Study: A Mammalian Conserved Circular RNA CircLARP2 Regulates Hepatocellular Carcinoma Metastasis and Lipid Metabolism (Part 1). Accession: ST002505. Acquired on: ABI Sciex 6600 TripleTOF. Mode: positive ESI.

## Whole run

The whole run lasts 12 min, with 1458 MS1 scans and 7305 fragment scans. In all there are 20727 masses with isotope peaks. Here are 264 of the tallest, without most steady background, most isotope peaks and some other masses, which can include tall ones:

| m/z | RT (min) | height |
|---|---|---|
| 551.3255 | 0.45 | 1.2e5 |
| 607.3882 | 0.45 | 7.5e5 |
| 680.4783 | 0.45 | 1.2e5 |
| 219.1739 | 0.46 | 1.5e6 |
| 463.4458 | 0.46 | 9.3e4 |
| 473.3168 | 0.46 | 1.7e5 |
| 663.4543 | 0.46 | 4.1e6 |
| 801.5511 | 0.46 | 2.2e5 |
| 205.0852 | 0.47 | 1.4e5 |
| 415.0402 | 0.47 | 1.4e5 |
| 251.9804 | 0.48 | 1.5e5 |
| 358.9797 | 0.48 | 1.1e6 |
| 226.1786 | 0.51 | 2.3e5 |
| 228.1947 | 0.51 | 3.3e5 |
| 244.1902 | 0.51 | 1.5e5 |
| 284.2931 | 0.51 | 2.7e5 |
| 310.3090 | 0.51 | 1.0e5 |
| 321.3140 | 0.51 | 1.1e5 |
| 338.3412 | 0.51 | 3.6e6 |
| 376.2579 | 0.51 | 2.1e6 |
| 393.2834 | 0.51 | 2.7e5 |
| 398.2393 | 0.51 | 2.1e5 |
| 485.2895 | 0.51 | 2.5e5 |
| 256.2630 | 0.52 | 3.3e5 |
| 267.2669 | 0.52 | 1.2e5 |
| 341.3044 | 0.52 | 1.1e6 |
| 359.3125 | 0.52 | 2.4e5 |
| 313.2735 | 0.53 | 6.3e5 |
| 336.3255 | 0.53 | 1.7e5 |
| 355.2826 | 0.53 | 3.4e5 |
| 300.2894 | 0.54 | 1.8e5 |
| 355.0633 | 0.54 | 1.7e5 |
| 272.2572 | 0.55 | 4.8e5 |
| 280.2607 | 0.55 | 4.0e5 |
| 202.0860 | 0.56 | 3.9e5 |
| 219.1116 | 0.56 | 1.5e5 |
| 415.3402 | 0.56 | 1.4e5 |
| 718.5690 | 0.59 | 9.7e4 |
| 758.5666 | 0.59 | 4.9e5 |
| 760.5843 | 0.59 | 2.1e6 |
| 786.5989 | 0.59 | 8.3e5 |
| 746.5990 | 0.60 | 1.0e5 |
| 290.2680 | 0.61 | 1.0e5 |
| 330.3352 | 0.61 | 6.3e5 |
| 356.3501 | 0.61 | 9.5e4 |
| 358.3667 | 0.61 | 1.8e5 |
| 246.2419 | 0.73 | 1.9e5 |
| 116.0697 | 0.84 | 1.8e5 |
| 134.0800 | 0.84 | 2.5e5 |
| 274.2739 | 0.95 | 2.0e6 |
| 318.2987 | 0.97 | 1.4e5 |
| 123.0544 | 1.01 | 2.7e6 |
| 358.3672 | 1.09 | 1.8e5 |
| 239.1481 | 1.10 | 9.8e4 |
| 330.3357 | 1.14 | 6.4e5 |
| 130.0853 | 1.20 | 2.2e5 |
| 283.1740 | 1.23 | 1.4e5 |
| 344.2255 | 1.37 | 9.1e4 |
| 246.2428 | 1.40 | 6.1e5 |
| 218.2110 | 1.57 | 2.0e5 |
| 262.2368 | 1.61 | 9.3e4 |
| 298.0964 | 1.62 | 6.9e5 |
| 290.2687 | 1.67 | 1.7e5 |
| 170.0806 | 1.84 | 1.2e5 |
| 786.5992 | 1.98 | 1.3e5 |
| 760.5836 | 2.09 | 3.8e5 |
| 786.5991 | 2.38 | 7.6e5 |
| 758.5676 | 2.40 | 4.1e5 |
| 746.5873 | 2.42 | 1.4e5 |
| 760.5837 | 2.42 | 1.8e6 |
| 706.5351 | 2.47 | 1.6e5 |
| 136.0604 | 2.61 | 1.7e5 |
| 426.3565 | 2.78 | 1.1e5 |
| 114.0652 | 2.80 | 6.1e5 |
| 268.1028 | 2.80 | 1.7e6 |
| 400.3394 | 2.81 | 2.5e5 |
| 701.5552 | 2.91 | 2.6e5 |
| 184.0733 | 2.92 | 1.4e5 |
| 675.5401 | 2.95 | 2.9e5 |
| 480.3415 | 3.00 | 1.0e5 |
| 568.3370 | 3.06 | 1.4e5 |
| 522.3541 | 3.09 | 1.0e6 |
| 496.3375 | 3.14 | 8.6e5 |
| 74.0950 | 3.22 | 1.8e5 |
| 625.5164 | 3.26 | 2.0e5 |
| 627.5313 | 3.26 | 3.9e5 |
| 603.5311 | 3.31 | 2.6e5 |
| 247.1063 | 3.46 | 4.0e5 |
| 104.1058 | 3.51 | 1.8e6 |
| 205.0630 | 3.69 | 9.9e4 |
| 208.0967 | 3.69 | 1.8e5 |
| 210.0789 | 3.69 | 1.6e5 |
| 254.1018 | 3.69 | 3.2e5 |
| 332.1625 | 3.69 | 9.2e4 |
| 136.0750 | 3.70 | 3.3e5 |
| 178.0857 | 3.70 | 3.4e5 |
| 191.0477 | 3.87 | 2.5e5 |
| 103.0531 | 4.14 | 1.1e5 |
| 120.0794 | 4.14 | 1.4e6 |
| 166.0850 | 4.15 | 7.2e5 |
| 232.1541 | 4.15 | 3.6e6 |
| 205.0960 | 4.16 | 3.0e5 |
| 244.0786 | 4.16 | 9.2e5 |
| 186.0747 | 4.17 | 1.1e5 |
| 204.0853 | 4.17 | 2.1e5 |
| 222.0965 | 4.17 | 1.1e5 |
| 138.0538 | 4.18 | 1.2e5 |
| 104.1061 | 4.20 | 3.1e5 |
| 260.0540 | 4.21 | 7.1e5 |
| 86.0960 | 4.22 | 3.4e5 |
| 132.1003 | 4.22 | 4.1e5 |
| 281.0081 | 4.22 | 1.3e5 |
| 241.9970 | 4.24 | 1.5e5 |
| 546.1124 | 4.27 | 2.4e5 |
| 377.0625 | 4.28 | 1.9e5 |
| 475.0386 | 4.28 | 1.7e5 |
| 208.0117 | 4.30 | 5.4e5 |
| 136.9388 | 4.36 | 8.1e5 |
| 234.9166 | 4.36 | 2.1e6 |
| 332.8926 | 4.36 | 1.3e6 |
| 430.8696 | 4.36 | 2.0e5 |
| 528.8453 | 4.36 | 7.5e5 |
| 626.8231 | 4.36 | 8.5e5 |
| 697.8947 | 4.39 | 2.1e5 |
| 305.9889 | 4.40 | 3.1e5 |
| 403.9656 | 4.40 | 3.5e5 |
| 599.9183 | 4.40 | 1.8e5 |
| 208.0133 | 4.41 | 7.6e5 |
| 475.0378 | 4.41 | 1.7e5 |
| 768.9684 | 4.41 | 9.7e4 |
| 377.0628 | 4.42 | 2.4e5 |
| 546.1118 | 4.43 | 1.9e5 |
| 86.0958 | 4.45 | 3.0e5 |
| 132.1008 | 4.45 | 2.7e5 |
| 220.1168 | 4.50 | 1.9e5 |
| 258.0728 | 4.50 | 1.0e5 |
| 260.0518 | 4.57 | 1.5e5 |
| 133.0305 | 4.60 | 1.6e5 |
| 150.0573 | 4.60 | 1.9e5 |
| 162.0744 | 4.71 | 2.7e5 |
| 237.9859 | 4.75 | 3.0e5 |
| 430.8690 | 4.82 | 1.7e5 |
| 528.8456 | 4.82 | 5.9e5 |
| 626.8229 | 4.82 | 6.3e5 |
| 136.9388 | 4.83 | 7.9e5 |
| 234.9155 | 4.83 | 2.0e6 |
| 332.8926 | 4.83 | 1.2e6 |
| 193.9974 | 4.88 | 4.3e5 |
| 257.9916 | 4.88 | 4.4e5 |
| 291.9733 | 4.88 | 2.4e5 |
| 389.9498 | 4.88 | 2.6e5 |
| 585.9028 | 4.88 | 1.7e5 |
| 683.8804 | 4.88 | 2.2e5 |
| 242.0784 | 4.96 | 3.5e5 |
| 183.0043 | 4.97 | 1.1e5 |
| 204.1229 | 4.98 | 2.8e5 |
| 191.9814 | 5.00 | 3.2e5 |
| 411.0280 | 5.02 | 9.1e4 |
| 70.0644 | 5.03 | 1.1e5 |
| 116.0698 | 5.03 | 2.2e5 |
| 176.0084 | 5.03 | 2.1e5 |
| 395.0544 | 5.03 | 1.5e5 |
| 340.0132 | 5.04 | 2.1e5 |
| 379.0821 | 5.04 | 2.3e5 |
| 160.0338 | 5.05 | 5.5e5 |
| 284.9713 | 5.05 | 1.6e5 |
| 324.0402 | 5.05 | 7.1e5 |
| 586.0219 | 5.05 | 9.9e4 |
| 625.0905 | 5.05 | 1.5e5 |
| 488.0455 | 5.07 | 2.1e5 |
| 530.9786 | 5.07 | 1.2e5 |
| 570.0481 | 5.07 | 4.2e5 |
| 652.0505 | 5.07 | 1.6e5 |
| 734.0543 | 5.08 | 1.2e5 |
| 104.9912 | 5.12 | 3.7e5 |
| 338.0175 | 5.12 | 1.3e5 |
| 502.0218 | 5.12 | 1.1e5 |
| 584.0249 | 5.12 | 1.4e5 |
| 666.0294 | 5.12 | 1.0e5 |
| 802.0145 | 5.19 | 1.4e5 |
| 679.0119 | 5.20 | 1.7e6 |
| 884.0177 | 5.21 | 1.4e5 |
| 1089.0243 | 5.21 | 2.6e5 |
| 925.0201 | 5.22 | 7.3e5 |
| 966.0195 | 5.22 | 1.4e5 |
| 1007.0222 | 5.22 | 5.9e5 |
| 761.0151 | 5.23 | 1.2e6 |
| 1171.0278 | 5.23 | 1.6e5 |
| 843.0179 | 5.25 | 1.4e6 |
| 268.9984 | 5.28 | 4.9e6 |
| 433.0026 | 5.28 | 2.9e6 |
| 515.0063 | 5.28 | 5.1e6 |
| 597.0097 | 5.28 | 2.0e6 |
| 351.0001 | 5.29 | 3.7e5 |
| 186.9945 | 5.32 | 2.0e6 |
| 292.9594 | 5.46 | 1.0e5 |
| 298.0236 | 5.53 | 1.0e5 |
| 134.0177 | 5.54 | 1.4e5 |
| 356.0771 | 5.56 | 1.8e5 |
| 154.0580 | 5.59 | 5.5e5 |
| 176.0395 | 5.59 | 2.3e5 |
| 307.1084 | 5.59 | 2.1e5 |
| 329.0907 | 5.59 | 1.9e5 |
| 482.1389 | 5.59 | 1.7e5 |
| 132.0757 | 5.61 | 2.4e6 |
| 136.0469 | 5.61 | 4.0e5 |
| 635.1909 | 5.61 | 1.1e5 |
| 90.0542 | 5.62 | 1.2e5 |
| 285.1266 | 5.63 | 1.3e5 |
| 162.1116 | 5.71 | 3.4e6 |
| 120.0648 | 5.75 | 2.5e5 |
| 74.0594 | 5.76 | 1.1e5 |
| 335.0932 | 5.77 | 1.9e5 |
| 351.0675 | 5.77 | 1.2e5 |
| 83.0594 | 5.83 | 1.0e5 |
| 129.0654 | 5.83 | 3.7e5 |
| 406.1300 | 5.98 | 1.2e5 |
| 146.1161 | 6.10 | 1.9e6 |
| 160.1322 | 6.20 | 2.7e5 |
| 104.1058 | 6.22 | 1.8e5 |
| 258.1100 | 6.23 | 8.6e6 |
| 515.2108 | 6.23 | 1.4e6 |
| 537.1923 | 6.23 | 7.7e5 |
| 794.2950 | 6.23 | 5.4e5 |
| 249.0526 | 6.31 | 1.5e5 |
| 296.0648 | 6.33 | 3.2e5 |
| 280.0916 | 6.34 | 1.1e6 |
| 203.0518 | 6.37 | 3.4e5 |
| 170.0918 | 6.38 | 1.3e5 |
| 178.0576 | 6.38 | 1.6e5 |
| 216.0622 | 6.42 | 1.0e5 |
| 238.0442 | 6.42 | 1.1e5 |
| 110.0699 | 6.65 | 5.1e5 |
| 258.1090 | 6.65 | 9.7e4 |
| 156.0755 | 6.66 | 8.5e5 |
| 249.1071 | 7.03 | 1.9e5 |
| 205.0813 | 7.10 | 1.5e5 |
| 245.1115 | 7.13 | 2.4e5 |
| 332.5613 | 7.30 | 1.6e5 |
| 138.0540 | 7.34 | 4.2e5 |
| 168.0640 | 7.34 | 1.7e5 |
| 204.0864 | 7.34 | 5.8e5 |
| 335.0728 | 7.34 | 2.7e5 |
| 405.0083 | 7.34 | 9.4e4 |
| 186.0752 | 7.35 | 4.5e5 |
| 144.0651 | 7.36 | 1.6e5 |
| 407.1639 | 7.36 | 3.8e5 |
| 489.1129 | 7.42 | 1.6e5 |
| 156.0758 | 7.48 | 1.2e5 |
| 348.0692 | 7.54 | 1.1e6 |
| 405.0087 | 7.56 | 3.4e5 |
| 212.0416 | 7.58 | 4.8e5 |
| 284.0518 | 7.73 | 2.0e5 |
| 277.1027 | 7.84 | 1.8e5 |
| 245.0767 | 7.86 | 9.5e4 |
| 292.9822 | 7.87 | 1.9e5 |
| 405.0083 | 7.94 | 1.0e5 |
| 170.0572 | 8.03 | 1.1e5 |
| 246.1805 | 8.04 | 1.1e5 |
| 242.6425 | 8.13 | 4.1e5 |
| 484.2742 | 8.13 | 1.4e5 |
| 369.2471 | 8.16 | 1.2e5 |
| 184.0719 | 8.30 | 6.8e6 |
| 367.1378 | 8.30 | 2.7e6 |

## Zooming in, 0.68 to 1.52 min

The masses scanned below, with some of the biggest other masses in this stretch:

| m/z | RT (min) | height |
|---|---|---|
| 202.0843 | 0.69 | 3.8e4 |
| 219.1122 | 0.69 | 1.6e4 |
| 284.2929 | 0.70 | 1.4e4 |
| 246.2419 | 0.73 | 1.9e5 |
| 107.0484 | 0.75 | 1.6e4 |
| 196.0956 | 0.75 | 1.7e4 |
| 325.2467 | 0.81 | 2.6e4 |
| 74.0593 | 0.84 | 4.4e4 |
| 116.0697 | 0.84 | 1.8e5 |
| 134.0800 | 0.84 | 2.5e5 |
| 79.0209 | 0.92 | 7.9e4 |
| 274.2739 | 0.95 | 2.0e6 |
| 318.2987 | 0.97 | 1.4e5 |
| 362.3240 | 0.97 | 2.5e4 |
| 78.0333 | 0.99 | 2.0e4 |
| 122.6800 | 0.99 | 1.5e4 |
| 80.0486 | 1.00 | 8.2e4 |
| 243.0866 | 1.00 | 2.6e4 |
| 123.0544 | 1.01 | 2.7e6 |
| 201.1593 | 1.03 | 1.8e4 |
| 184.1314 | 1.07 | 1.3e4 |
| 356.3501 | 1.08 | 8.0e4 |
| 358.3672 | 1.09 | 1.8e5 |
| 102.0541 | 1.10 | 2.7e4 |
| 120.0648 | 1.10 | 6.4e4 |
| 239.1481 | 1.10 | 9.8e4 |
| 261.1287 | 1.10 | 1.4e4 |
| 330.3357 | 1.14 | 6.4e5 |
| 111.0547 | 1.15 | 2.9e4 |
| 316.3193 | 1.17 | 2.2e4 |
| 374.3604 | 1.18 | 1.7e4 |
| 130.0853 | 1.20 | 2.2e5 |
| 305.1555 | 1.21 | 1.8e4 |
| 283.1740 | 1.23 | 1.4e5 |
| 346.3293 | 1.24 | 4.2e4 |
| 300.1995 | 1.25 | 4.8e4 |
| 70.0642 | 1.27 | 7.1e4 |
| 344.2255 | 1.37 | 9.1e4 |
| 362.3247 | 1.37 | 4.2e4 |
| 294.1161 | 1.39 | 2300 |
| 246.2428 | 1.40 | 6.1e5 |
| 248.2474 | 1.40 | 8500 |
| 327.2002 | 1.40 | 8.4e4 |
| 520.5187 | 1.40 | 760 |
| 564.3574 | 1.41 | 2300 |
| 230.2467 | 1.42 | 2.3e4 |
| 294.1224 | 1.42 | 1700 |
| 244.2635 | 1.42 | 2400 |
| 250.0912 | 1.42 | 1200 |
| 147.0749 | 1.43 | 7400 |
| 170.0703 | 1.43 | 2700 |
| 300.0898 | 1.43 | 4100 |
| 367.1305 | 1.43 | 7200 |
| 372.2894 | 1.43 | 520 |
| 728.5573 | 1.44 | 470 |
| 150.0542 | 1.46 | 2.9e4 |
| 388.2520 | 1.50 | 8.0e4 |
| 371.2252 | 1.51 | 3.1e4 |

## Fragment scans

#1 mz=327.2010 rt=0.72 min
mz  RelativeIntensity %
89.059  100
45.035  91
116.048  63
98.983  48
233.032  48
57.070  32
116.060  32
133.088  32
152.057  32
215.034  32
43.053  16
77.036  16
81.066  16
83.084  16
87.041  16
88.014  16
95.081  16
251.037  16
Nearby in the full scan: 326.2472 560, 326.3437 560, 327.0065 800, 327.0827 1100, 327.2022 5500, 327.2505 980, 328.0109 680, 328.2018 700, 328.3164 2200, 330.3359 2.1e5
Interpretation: Tentatively heptaethylene glycol, OCCOCCOCCOCCOCCOCCOCCO (C14H30O8, [M+H]+). Some main peaks are unassigned, so the spectrum may be mixed.

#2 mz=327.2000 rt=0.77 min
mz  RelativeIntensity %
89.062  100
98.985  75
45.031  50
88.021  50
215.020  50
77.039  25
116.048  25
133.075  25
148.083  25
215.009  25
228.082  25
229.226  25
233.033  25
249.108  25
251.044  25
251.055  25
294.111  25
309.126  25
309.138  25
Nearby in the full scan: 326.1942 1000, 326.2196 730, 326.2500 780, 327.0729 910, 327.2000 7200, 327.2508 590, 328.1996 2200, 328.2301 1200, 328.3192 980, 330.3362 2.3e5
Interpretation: Ion formula probably C14H31O8+. A better scan would help confirm this. Some main peaks are unassigned, so the spectrum may be mixed.

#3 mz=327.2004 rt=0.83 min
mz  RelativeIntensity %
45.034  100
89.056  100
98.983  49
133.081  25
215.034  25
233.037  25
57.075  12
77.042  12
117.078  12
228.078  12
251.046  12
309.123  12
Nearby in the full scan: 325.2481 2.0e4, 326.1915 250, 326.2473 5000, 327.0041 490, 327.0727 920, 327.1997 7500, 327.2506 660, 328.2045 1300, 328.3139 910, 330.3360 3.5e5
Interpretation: Ion formula probably C14H31O8+. A better scan would help confirm this. Some main peaks are unassigned, so the spectrum may be mixed.

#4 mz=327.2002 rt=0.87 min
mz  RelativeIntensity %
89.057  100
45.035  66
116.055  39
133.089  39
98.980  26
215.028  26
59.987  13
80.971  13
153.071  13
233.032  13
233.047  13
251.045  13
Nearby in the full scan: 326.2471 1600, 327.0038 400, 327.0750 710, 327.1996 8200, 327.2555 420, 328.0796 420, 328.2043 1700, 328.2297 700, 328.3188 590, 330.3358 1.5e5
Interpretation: Ion formula probably C14H31O8+. A better scan would help confirm this. Some main peaks are unassigned, so the spectrum may be mixed.

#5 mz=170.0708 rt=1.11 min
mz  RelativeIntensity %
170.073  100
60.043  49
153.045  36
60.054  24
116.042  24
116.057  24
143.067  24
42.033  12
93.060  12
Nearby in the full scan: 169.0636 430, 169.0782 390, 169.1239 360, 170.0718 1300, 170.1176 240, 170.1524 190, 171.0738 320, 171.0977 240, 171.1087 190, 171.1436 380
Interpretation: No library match. Formula: undetermined. Neutral losses: NH3 to 153.045. Low-mass fragments fit 42.033 C2H4N+.

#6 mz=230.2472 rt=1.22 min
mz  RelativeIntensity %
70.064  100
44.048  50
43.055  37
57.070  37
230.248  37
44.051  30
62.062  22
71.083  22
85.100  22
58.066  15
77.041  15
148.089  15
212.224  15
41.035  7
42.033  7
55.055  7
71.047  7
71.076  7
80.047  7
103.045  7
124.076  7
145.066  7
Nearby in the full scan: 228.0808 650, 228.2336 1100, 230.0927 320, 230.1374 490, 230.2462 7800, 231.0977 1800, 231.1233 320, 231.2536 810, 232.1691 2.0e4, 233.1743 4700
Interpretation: Composition C14H32NO+; not identified further. Some main peaks are unassigned, so the spectrum may be mixed.

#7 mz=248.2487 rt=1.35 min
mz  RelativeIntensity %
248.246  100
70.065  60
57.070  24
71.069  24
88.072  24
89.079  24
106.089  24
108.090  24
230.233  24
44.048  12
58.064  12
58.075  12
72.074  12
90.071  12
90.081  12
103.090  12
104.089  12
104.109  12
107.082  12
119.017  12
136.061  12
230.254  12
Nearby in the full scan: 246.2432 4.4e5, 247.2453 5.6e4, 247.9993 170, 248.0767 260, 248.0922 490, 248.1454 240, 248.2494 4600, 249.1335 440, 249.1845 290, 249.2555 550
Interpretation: Ion formula probably C14H32NO2+. What was isolated is the M+2 isotope of that ion.

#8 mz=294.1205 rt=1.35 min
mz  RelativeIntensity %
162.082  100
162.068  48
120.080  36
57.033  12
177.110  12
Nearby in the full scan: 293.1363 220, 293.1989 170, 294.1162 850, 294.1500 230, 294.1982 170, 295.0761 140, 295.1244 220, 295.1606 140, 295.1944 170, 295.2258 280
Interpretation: Ion formula probably C12H16N5O4+. A better scan would help confirm this.

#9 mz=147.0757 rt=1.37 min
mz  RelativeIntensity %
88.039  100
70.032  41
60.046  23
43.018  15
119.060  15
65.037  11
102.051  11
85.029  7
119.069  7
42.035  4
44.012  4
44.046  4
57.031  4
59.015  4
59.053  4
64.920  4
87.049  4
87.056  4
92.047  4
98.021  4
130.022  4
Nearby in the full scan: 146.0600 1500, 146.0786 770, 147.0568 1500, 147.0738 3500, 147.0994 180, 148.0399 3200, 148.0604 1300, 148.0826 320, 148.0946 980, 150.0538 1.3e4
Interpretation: C5H11N2O3+; most likely C5H10N2O3 as [M+H]+. No structure assigned. Confidence 0.90.
Assigned peaks:
88.039: C3H6NO2+ loss of C2H5NO
85.029: C4H5O2+ loss of CH6N2O
43.018: C2H3O+

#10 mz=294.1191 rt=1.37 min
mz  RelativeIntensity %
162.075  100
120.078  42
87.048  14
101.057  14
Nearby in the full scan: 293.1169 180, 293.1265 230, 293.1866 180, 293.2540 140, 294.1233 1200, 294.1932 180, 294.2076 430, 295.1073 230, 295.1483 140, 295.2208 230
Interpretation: Ion formula probably C12H16N5O4+. A better scan would help confirm this. Confidence 0.69.
Assigned peaks:
162.075: C6H12NO4+
Chance of each structure for C12H15N5O4 [M+H]+:
0.11 C=Cc1nc2c(N)ncnc2n1C1OC(CO)C(O)C1O
0.89 something else

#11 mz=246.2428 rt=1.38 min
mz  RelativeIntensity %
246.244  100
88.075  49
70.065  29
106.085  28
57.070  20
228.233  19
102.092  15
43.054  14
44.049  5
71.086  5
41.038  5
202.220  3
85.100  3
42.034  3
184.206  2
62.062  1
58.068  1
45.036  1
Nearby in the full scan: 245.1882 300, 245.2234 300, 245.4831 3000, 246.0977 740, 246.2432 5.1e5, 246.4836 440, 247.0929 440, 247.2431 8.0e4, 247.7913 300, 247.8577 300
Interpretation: Composition C14H32NO2+; not identified further. Possibly formed in the source. Confidence 1.00.
Assigned peaks:
246.244: C14H32NO2+ precursor
228.233: C14H30NO+ loss of H2O
184.206: C12H26N+ loss of C2H6O2
85.100: C6H13+
71.086: C5H11+
57.070: C4H9+
43.054: C3H7+
41.038: C3H5+

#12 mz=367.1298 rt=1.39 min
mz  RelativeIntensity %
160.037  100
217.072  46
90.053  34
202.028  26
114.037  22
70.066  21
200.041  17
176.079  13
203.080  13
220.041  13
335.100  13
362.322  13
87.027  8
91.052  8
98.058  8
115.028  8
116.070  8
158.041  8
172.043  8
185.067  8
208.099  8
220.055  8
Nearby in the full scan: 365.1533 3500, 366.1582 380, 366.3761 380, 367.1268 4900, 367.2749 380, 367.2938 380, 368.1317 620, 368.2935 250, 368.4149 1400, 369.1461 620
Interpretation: C17H23N2O5S+; most likely C17H22N2O5S as [M+H]+. No structure assigned. A better scan would help confirm this. Confidence 0.74.
Assigned peaks:
220.041: C11H10NO2S+
208.099: C8H18NO3S+
203.080: C11H11N2O2+
172.043: C7H10NO2S+
116.070: C5H10NO2+
114.037: C5H8NS+
90.053: C3H8NO2+
87.027: C4H7S+
70.066: C4H8N+
Chance of each structure for C17H22N2O5S [M+H]+:
0.34 COC(=O)C(NC(=O)Cc1ccccc1)C1NC(C(=O)O)C(C)(C)S1
0.66 something else

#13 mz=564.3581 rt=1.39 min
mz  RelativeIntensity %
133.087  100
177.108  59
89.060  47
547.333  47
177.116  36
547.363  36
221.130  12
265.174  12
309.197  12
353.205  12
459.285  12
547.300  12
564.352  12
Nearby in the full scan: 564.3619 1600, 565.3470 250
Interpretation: Ion formula probably C24H54NO13+. Confidence 0.78.
Assigned peaks:
564.352: C24H54NO13+ precursor
547.333: C24H51O13+ loss of NH3
221.130: C17H17+
89.060: C4H9O2+

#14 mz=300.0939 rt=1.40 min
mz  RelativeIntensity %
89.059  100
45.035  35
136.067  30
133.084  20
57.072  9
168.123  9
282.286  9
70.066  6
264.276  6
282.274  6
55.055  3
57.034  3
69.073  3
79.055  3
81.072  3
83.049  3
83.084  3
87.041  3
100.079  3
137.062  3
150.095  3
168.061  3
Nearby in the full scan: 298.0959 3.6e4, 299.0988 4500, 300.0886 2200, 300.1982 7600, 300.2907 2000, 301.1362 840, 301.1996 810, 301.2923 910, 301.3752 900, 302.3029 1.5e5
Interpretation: Tentatively 5'-methylthioadenosine, CSCC1OC(n2cnc3c(N)ncnc32)C(O)C1O (C11H15N5O3S, [M+H]+). What was isolated is the M+2 isotope of that ion. Confidence 0.50.

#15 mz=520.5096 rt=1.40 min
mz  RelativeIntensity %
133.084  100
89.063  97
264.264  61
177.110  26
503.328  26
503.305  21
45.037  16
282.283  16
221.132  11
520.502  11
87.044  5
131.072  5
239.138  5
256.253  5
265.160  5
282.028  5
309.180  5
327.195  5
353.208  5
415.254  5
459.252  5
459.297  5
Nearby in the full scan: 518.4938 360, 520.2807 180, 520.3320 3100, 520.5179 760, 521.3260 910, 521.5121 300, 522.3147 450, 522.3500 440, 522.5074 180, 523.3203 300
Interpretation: Composition C34H66NO2+; not identified further. A better scan would help confirm this. Some main peaks are unassigned, so the spectrum may be mixed.

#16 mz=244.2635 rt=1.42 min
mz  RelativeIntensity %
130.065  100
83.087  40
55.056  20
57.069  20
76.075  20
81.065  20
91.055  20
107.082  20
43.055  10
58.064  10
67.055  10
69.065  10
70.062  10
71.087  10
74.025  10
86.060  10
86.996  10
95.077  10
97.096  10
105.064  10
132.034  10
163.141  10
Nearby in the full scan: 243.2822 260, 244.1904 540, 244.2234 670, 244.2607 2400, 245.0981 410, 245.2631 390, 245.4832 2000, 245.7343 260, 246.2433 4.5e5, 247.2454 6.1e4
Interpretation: Ion formula probably C15H34NO+.

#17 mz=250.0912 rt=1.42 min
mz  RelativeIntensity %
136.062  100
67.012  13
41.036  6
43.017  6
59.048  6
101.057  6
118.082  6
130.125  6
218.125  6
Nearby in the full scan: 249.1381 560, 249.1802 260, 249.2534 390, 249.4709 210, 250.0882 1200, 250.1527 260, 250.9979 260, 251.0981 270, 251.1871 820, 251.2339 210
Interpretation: C10H12N5O3+; most likely C10H11N5O3 as [M+H]+. No structure assigned. A better scan would help confirm this. Confidence 0.78. The spectrum may be mixed.
Assigned peaks:
136.062: C5H6N5+
59.048: C3H7O+
Chance of each structure for C10H11N5O3 [M+H]+:
0.09 Nc1ncnc2c1ncn2C1OC(CO)C=C1O
0.05 Nc1ncnc2c1ncn2C1C=C(O)C(CO)O1 (in silico)
0.03 Nc1ncnc2c1ncn2C1OC(CO)C2OC21
0.83 something else

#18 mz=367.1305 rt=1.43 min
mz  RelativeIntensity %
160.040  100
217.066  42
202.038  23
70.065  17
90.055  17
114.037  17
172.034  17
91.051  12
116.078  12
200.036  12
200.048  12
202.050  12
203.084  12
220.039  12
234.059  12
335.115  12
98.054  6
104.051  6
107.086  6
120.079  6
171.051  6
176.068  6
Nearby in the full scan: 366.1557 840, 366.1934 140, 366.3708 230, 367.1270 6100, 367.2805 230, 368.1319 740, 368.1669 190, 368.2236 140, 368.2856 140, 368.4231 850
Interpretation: C17H23N2O5S+; most likely C17H22N2O5S as [M+H]+. No structure assigned. Confidence 0.74.
Assigned peaks:
234.059: C12H12NO2S+
202.050: C11H8NO3+
160.040: C9H6NO2+
114.037: C5H8NS+
107.086: C8H11+
104.051: C4H10NS+
91.051: C2H7N2O2+
90.055: C3H8NO2+
70.065: C4H8N+
Chance of each structure for C17H22N2O5S [M+H]+:
0.27 COC(=O)C(NC(=O)Cc1ccccc1)C1NC(C(=O)O)C(C)(C)S1
0.73 something else

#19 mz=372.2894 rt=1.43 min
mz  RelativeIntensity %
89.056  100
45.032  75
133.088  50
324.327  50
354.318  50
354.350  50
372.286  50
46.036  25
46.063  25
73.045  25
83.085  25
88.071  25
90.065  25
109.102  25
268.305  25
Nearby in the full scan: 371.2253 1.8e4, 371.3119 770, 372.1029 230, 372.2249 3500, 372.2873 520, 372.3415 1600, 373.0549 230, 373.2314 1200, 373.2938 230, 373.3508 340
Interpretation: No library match. Formula: undetermined. Low-mass fragments fit 109.102 C8H13+, 83.085 C6H11+, 45.032 C2H5O+. The spectrum may be mixed.

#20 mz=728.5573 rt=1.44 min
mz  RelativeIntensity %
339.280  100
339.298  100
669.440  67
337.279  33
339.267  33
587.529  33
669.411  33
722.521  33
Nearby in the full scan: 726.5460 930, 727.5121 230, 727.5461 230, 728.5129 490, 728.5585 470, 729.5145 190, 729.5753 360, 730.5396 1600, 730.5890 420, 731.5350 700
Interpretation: Ion formula probably C41H79NO7P+. The spectrum may be mixed.

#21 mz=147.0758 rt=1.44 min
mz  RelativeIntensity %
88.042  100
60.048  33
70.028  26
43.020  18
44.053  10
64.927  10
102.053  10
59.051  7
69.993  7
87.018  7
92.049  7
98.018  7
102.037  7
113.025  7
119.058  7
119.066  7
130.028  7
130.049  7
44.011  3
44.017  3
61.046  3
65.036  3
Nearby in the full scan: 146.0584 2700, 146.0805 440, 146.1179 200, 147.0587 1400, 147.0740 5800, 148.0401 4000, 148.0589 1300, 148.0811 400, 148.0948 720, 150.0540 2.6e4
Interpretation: Composition C5H11N2O3+; not identified further. A better scan would help confirm this. Some main peaks are unassigned, so the spectrum may be mixed.

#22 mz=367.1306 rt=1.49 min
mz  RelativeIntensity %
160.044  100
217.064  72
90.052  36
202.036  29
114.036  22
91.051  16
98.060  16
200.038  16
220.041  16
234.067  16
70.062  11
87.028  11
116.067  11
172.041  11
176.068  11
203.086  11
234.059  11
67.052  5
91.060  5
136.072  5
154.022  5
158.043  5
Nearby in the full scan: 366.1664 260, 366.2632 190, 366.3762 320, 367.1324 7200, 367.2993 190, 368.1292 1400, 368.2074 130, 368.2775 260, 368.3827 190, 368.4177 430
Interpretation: Tentatively COC(=O)C(NC(=O)Cc1ccccc1)C1NC(C(=O)O)C(C)(C)S1 or a related isomer (C17H22N2O5S, [M+H]+). Confidence 0.51.
Assigned peaks:
234.059: C12H12NO2S+
220.041: C11H10NO2S+
200.038: C8H10NO3S+
172.041: C7H10NO2S+
160.044: C6H10NO2S+
114.036: C5H8NS+
98.060: C5H8NO+
91.051: C2H7N2O2+
Chance of each structure for C17H22N2O5S [M+H]+:
0.29 COC(=O)C(NC(=O)Cc1ccccc1)C1NC(C(=O)O)C(C)(C)S1
0.71 something else

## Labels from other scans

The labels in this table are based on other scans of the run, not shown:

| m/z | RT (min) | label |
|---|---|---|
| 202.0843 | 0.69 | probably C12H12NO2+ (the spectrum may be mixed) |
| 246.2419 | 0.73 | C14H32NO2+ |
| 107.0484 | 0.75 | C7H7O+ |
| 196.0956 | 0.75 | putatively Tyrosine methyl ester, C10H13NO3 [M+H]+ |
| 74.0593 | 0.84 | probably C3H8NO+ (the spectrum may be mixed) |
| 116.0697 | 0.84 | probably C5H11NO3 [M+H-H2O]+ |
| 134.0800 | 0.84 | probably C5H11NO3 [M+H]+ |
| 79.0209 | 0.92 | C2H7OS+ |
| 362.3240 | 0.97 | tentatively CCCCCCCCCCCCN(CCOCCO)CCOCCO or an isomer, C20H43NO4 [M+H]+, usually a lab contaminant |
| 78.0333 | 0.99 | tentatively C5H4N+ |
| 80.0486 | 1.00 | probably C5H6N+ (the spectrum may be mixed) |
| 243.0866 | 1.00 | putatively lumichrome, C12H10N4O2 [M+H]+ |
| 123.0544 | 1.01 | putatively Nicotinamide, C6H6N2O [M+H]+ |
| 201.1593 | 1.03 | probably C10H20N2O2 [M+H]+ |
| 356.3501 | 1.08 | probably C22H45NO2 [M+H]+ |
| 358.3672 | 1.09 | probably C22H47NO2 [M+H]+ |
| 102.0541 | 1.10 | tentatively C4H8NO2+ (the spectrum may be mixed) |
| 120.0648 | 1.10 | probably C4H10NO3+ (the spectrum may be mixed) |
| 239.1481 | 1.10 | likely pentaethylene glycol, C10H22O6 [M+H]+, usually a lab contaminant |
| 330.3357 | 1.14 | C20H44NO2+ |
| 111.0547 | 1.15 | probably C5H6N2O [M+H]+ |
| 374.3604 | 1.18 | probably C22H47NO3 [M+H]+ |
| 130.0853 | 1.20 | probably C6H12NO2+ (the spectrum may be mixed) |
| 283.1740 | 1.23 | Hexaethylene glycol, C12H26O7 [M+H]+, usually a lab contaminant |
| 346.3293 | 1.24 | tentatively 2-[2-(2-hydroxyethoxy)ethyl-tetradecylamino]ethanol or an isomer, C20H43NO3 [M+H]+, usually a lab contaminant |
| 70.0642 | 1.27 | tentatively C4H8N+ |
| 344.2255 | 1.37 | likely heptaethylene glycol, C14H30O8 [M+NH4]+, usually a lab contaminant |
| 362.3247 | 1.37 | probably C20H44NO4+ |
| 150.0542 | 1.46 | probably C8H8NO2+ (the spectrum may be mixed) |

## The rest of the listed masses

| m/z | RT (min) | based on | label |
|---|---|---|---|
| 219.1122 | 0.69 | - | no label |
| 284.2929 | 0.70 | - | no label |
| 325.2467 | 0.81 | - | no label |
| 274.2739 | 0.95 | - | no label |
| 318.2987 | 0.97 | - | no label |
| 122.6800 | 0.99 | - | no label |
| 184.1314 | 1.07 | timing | probably [M+H-NH3]+ of the molecule that gives 201.1593 (C10H20N2O2) |
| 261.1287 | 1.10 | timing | probably [M+Na]+ of the molecule that gives 239.1481 (likely pentaethylene glycol), usually a lab contaminant |
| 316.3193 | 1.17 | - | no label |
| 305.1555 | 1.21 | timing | probably [M+Na]+ of the molecule that gives 283.1740 (Hexaethylene glycol), usually a lab contaminant |
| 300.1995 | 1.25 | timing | probably [M+NH4]+ of the molecule that gives 283.1740 (Hexaethylene glycol), usually a lab contaminant |
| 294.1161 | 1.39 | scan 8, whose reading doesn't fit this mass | no label |
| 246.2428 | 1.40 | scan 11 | C14H32NO2+ |
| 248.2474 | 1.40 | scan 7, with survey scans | probably an isotope peak of 246.2428 |
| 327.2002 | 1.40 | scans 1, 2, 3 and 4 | tentatively heptaethylene glycol, C14H30O8 [M+H]+ (the spectrum may be mixed), usually a lab contaminant |
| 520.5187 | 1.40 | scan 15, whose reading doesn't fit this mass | no label |
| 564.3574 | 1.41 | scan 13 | tentatively C24H54NO13+ |
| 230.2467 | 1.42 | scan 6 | probably C14H32NO+ (the spectrum may be mixed) |
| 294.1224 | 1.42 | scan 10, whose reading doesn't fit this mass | no label |
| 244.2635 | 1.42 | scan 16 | tentatively C15H34NO+ |
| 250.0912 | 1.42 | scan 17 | probably C10H11N5O3 [M+H]+ (the spectrum may be mixed) |
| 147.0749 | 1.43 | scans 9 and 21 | probably C5H10N2O3 [M+H]+ |
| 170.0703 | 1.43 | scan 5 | no label |
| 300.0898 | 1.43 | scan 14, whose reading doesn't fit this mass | no label |
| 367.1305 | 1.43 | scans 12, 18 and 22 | tentatively COC(=O)C(NC(=O)Cc1ccccc1)C1NC(C(=O)O)C(C)(C)S1 or an isomer, C17H22N2O5S [M+H]+ |
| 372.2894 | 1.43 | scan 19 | no label |
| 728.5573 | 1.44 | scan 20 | tentatively C41H79NO7P+ (the spectrum may be mixed) |
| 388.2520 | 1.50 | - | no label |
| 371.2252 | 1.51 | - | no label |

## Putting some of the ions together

- At 1.03 min, 2 masses probably come from one molecule, C10H20N2O2: 201.1593 [M+H]+ and 184.1314 [M+H-NH3]+.
- At 1.10 min, 2 masses probably come from one molecule, likely pentaethylene glycol (C10H22O6), usually a lab contaminant: 239.1481 [M+H]+ and 261.1287 [M+Na]+.
- At 1.23 min, 3 masses probably come from one molecule, Hexaethylene glycol (C12H26O7), usually a lab contaminant: 283.1740 [M+H]+, 305.1555 [M+Na]+ and 300.1995 [M+NH4]+.